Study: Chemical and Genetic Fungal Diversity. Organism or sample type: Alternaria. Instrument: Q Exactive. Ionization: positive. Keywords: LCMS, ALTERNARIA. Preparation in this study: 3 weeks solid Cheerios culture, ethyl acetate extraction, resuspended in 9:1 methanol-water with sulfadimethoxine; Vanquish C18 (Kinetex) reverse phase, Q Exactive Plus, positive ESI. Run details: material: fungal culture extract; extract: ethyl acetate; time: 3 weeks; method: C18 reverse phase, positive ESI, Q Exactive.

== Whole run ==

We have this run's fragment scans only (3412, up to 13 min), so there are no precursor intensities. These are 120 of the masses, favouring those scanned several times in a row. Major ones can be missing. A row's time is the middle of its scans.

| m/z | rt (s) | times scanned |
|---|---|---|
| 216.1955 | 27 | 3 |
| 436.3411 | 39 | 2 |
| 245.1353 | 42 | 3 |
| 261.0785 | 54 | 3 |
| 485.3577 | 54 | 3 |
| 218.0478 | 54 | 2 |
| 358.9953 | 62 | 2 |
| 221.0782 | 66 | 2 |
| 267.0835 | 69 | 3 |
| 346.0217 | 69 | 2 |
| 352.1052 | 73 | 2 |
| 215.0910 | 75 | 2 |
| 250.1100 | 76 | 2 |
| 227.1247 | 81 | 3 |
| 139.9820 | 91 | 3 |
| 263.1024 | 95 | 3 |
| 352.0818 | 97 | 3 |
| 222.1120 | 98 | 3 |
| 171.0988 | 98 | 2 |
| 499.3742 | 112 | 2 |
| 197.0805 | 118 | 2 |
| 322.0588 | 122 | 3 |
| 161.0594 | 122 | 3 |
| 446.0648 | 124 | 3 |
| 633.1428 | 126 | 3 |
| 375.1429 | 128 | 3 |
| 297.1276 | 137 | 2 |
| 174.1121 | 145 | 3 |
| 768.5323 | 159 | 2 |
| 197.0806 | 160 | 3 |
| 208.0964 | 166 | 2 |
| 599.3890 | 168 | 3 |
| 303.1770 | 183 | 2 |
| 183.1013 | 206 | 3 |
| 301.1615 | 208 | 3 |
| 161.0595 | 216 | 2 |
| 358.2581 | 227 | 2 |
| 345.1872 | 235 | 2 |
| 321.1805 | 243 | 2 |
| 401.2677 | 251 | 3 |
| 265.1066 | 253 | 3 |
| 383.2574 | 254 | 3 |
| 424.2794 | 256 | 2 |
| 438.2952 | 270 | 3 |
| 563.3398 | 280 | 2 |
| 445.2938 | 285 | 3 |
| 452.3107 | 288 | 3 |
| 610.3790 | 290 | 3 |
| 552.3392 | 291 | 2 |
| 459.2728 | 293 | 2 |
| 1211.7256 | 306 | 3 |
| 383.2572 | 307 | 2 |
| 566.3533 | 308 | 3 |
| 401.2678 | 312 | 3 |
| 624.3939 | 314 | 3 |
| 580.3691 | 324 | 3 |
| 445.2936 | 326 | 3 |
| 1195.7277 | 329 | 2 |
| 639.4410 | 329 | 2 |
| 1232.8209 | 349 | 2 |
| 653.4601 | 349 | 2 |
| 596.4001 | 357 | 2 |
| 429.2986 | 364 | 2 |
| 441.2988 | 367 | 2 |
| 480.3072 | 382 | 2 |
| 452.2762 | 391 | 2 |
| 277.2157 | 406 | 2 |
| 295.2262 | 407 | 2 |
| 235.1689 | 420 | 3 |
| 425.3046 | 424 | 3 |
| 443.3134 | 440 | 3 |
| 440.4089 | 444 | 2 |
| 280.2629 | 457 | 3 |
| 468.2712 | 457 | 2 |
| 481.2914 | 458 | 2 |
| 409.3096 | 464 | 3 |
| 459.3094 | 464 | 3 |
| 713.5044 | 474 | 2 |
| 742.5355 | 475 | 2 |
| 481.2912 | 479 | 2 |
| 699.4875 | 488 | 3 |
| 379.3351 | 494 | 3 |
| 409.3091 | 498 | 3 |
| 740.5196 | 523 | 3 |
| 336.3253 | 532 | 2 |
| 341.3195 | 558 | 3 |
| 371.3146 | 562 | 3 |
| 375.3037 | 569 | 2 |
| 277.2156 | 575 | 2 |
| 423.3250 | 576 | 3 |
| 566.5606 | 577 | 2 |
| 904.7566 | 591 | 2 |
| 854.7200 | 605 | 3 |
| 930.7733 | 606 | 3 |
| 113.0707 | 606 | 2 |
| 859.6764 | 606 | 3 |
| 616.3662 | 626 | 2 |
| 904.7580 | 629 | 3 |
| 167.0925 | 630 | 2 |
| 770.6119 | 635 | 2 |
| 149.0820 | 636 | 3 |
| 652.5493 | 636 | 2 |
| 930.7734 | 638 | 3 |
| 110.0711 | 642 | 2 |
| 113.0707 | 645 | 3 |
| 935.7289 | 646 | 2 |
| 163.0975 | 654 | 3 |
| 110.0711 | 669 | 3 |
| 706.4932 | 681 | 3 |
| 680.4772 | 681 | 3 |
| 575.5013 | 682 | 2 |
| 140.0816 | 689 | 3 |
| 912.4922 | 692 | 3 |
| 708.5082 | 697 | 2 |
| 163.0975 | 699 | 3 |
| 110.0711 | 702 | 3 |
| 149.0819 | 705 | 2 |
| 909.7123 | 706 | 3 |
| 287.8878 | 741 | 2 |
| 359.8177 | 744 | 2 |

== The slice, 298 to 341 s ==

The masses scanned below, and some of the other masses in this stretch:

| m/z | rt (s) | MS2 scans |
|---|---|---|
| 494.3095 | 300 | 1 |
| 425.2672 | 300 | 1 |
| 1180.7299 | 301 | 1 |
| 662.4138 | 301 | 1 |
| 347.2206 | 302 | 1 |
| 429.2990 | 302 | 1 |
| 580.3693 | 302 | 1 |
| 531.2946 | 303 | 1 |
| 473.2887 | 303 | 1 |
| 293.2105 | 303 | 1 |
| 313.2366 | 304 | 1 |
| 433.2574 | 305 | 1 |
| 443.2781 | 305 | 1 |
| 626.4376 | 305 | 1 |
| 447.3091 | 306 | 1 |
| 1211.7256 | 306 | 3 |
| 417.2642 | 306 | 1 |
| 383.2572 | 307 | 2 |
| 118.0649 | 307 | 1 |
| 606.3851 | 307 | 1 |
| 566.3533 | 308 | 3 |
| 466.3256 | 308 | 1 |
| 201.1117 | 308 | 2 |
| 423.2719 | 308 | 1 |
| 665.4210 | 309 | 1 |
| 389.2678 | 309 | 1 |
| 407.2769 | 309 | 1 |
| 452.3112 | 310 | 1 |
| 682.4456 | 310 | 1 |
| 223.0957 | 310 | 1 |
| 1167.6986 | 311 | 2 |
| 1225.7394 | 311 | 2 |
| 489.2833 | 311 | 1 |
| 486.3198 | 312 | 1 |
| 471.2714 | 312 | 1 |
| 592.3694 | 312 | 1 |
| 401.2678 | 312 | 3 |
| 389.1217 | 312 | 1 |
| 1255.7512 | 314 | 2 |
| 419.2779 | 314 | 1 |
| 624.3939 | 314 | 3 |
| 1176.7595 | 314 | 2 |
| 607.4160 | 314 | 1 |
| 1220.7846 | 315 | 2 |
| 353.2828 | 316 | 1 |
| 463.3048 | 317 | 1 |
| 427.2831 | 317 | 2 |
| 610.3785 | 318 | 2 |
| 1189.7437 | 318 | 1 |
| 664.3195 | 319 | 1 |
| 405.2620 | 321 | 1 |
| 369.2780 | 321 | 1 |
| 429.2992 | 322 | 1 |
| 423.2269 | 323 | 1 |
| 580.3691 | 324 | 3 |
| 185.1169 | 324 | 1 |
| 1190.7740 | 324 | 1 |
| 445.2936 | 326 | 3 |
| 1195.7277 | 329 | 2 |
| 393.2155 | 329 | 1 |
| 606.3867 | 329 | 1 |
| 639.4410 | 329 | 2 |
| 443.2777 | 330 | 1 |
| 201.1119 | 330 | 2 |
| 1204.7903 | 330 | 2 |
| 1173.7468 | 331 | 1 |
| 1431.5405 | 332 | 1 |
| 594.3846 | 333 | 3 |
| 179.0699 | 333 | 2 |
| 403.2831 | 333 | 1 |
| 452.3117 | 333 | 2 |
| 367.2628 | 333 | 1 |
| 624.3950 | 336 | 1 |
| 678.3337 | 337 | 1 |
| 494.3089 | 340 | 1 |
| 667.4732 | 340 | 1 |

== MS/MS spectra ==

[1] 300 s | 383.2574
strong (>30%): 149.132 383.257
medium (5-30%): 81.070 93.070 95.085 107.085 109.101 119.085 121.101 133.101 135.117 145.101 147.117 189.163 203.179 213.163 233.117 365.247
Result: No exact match. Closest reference: terpestacin, CC1=CCC2(C)C(=O)C(O)=C(C(C)CO)C2CC=C(C)C(O)CCC(C)=CCC1 ([M+H-H2O]+ 385.2737), shifted by -2.0157 (-H2). Ion formula C25H35O3+. The scaffold is a hypothesis.

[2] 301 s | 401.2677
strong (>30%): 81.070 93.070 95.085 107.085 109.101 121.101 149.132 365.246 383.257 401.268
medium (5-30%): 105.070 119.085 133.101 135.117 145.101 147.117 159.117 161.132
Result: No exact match. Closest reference: terpestacin, CC1=CCC2(C)C(=O)C(=O)C(=C(C)CO)C2CCC(C)C(O)CCC(C)=CCC1 ([M+H]+ 403.2843), shifted by -2.0157 (-H2). So [M+H]+ of C25H36O4. Probably two fewer hydrogens (one more ring or double bond); the site is not known. The scaffold is a hypothesis.

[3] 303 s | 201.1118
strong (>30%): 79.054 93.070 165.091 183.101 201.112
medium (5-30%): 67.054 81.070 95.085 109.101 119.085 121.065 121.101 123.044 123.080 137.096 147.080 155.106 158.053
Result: C10H17O4+; most likely C10H16O4 as [M+H]+. No structure assigned. Confidence 0.94.

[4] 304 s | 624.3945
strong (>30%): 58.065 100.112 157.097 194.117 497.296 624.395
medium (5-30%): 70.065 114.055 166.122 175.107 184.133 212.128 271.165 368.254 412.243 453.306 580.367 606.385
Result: Composition C31H54N5O8+; not identified further. Confidence 0.99. Class: Peptidomimetics.

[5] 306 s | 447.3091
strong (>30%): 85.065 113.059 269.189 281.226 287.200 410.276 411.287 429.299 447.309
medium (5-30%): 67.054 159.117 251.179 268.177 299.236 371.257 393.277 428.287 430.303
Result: Composition C27H43O5+; not identified further. Confidence 1.00. Class: Steroids and steroid derivatives.

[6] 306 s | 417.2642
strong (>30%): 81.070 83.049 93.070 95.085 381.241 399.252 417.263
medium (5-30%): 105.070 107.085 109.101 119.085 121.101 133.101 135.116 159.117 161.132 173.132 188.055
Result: Composition C25H37O5+; not identified further. Confidence 1.00.

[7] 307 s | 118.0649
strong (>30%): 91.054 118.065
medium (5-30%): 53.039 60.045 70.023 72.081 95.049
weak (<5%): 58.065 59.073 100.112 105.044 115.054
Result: Composition C8H8N+; not identified further. Confidence 1.00.

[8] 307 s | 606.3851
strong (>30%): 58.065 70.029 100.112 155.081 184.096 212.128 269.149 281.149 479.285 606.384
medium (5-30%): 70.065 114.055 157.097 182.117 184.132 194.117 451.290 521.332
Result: C31H52N5O7+; most likely C31H51N5O7 as [M+H]+. No structure assigned. Confidence 1.00. Class: Peptidomimetics.

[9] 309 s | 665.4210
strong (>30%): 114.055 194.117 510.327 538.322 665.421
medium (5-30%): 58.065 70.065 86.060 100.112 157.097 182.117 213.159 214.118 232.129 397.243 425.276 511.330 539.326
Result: C33H57N6O8+; most likely C33H56N6O8 as [M+H]+. No structure assigned. Confidence 0.97. Class: Peptidomimetics.

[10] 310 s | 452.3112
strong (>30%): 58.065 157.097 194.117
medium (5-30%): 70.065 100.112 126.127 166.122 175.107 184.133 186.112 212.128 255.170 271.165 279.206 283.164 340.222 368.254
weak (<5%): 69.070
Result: C24H42N3O5+; most likely C24H41N3O5 as [M+H]+. No structure assigned. Confidence 0.92. Class: Peptidomimetics.

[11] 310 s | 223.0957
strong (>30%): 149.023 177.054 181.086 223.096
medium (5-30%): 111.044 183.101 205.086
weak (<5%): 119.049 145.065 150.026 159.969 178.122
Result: Composition C12H15O4+; not identified further. Confidence 1.00.

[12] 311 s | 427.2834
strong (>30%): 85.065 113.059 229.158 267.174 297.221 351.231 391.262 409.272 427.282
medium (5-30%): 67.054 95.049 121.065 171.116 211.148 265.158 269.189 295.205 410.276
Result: Composition C27H39O4+; not identified further. Confidence 0.99. Class: Steroids and steroid derivatives.

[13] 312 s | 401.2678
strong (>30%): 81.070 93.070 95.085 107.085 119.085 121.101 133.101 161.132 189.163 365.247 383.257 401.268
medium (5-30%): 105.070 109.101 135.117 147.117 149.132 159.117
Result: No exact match. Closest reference: terpestacin, CC1=CCC2(C)C(=O)C(O)=C(C(C)CO)C2CC=C(C)C(O)CCC(C)=CCC1 ([M+H-H2O]+ 385.2737), shifted by +15.9949 (+O). That gives C25H37O4+. The formula is firmer than the structure.

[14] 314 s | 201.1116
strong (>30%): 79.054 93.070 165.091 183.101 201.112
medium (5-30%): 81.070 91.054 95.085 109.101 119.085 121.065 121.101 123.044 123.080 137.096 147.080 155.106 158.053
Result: C10H17O4+; most likely C10H16O4 as [M+H]+. No structure assigned. Confidence 0.94.

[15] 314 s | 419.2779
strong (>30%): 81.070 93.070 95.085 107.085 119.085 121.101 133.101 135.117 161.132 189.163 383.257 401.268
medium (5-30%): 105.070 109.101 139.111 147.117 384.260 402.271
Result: C25H39O5+; most likely C25H38O5 as [M+H]+. No structure assigned. Confidence 0.86.

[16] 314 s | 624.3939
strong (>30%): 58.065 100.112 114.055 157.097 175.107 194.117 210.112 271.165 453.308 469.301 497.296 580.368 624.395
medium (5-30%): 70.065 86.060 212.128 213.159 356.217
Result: C31H54N5O8+; most likely C31H53N5O8 as [M+H]+. No structure assigned. Confidence 0.99. Class: Peptidomimetics.

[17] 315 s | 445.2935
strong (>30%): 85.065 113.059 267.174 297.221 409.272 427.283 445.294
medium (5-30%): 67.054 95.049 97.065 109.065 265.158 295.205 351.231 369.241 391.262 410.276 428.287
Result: Composition C27H41O5+; not identified further. Confidence 1.00.

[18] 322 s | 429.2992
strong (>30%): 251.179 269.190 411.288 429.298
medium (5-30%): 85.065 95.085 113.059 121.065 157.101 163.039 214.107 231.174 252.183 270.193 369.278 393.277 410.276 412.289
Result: Composition C27H41O4+; not identified further. Confidence 0.99.

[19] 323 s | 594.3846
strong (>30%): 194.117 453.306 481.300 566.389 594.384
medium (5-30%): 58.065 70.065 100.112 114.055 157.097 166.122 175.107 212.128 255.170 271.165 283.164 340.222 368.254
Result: Composition C30H52N5O7+; not identified further. Confidence 1.00. Class: Peptidomimetics.

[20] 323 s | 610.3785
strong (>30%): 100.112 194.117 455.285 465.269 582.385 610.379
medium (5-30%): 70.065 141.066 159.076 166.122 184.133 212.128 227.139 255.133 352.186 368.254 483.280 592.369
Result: C30H52N5O8+; most likely C30H51N5O8 as [M+H]+. No structure assigned. Confidence 0.95. Class: Peptidomimetics.

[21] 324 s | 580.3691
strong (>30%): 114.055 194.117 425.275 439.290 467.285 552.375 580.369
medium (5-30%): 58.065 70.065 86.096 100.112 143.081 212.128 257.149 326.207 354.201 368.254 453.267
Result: Composition C29H50N5O7+; not identified further. Confidence 1.00. Class: Peptidomimetics.

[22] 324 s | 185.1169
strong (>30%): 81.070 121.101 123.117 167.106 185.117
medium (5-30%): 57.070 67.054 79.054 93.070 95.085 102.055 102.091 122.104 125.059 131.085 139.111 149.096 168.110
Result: C10H17O3+; most likely C10H16O3 as [M+H]+. No structure assigned. Confidence 0.94.

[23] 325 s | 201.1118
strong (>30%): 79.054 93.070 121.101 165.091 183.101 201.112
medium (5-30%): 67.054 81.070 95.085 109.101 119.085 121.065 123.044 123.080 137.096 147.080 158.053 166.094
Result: C10H17O4+; most likely C10H16O4 as [M+H]+. No structure assigned. Confidence 0.94.

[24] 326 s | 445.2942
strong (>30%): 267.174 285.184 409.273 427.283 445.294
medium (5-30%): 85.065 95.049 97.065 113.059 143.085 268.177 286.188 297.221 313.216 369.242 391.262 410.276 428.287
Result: Composition C27H41O5+; not identified further. Confidence 1.00.

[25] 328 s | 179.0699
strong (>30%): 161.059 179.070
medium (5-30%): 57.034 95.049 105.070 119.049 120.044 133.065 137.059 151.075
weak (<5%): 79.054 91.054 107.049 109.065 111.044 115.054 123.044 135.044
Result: C10H11O3+; most likely C10H10O3 as [M+H]+. No structure assigned. Confidence 0.86.

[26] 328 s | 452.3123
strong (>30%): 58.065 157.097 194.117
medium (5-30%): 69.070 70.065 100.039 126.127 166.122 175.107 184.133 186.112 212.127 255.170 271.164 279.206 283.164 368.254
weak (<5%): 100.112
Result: C24H42N3O5+; most likely C24H41N3O5 as [M+H]+. No structure assigned. Confidence 0.91. Class: Peptidomimetics.

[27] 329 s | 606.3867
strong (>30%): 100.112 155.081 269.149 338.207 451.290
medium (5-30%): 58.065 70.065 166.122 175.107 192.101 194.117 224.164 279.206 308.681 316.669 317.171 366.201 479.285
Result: C31H52N5O7+; most likely C31H51N5O7 as [M+H]+. No structure assigned. Confidence 0.99. Class: Peptidomimetics.

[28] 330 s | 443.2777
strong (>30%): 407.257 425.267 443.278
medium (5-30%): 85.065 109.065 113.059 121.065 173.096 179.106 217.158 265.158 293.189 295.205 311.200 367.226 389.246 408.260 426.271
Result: Composition C27H39O5+; not identified further. Confidence 1.00.

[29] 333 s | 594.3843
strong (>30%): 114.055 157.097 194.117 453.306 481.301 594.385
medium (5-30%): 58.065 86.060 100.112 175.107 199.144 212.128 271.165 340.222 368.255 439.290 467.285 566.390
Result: Composition C30H52N5O7+; not identified further. Confidence 1.00. Class: Peptidomimetics.

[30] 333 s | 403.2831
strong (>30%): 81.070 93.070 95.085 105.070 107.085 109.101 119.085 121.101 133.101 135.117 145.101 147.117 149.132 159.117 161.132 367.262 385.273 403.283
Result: Mass differences fit H2O to 385.273, 2 H2O to 367.262. Tentatively terpestacin, CC1=CCC2(C)C(=O)C(O)=C(C(C)CO)C2CC=C(C)C(O)CCC(C)=CCC1 (C25H38O4, [M+H]+). Confidence 0.51.
Candidates for C25H38O4 [M+H]+, with the chance of each: terpestacin, CC1=CCC2(C)C(=O)C(O)=C(C(C)CO)C2CC=C(C)C(O)CCC(C)=CCC1: 51%; none of these: 49%

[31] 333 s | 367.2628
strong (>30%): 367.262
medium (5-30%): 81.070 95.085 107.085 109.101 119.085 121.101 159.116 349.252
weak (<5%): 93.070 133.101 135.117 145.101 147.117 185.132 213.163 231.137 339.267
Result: Comes out with scan 30, and together they fit one molecule, C25H38O4, as [M+H]+ there and [M+H-2H2O]+ here. So this ion is probably C25H35O2+.

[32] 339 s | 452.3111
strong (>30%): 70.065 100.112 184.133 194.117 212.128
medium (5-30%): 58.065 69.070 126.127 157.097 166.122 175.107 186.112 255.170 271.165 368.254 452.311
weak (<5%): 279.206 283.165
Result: C24H42N3O5+; most likely C24H41N3O5 as [M+H]+. No structure assigned. Confidence 0.92. Class: Peptidomimetics.

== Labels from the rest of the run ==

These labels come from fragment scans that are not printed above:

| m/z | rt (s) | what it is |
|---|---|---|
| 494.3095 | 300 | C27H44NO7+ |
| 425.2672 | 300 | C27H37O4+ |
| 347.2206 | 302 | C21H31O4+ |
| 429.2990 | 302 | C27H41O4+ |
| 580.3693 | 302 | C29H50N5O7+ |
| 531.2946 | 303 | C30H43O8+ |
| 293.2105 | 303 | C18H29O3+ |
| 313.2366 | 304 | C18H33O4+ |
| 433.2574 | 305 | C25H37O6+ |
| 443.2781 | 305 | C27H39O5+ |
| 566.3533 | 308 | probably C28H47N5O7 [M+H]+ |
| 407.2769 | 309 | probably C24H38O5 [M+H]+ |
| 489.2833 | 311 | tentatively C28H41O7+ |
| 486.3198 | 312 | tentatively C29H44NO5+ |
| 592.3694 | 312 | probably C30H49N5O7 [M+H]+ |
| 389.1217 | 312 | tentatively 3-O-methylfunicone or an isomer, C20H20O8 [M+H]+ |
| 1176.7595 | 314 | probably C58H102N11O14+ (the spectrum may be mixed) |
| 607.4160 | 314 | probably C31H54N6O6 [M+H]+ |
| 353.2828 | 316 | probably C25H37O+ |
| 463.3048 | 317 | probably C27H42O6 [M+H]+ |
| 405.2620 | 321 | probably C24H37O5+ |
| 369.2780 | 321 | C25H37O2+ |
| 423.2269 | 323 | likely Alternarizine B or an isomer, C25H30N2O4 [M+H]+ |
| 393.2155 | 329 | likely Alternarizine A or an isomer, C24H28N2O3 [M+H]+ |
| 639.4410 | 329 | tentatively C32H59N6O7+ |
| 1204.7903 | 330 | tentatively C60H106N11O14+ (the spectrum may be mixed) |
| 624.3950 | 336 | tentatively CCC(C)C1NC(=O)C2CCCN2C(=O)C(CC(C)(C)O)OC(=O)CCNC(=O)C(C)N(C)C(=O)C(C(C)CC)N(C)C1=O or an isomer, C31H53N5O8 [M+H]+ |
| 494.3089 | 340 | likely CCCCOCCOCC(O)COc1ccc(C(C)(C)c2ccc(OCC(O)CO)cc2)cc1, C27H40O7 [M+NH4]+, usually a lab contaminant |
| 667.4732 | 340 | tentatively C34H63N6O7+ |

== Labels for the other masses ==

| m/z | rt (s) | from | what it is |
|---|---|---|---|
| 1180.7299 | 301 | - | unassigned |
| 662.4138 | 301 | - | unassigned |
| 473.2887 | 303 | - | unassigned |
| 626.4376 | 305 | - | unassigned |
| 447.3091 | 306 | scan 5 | C27H43O5+ |
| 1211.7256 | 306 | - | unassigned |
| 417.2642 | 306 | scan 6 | C25H37O5+ |
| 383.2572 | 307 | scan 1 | C25H35O3+ |
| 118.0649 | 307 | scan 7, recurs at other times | C8H8N+ (perhaps background, or a peak's tail) |
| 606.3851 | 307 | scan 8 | probably C31H51N5O7 [M+H]+ |
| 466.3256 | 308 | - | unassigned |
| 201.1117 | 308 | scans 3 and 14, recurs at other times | probably C10H16O4 [M+H]+ (perhaps background, or a peak's tail) |
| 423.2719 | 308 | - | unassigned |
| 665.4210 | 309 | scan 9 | probably C33H56N6O8 [M+H]+ |
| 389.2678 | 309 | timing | probably [M+H-H2O]+ of the molecule that gives 407.2769 (C24H38O5) |
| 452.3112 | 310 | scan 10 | probably C24H41N3O5 [M+H]+ |
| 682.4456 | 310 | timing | probably [M+NH4]+ of the molecule that gives 665.4210 (C33H56N6O8) |
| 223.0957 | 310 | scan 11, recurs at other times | C12H15O4+ (perhaps background, or a peak's tail) |
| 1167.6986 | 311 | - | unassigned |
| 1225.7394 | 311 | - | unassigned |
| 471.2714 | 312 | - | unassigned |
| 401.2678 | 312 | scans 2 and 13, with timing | probably [M+H-H2O]+ of the molecule that gives 419.2779 (C25H38O5) |
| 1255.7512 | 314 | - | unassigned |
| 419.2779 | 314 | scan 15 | probably C25H38O5 [M+H]+ |
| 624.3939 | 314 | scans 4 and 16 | probably C31H53N5O8 [M+H]+ |
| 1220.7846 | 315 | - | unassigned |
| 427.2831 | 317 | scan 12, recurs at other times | C27H39O4+ (perhaps background, or a peak's tail) |
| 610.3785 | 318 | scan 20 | probably C30H51N5O8 [M+H]+ |
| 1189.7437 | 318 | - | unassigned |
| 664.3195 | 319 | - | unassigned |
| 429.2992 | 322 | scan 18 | C27H41O4+ |
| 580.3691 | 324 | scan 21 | C29H50N5O7+ |
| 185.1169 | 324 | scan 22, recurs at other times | probably C10H16O3 [M+H]+ (perhaps background, or a peak's tail) |
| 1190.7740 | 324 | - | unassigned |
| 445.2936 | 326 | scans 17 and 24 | C27H41O5+ |
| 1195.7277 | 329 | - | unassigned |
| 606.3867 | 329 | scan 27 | probably C31H51N5O7 [M+H]+ |
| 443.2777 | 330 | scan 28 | C27H39O5+ |
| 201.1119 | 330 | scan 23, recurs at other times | probably C10H16O4 [M+H]+ (perhaps background, or a peak's tail) |
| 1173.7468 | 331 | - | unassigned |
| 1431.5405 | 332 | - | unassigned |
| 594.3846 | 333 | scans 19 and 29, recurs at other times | C30H52N5O7+ (perhaps background, or a peak's tail) |
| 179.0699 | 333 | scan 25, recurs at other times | probably C10H10O3 [M+H]+ (perhaps background, or a peak's tail) |
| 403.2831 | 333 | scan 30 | tentatively terpestacin, C25H38O4 [M+H]+ |
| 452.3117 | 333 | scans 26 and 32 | probably C24H41N3O5 [M+H]+ |
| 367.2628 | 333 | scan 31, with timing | probably [M+H-2H2O]+ of the molecule that gives 403.2831 (tentatively terpestacin) |
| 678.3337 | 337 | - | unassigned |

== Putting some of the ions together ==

- At 309 s, 2 masses probably come from one molecule, C33H56N6O8: 665.4210 [M+H]+ and 682.4456 [M+NH4]+.
- At 309 s, 2 masses probably come from one molecule, C24H38O5: 407.2769 [M+H]+ and 389.2678 [M+H-H2O]+.
- At 314 s, 2 masses probably come from one molecule, C25H38O5: 419.2779 [M+H]+ and 401.2678 [M+H-H2O]+.
- At 333 s, 2 masses probably come from one molecule, tentatively terpestacin (C25H38O4): 403.2831 [M+H]+ and 367.2628 [M+H-2H2O]+.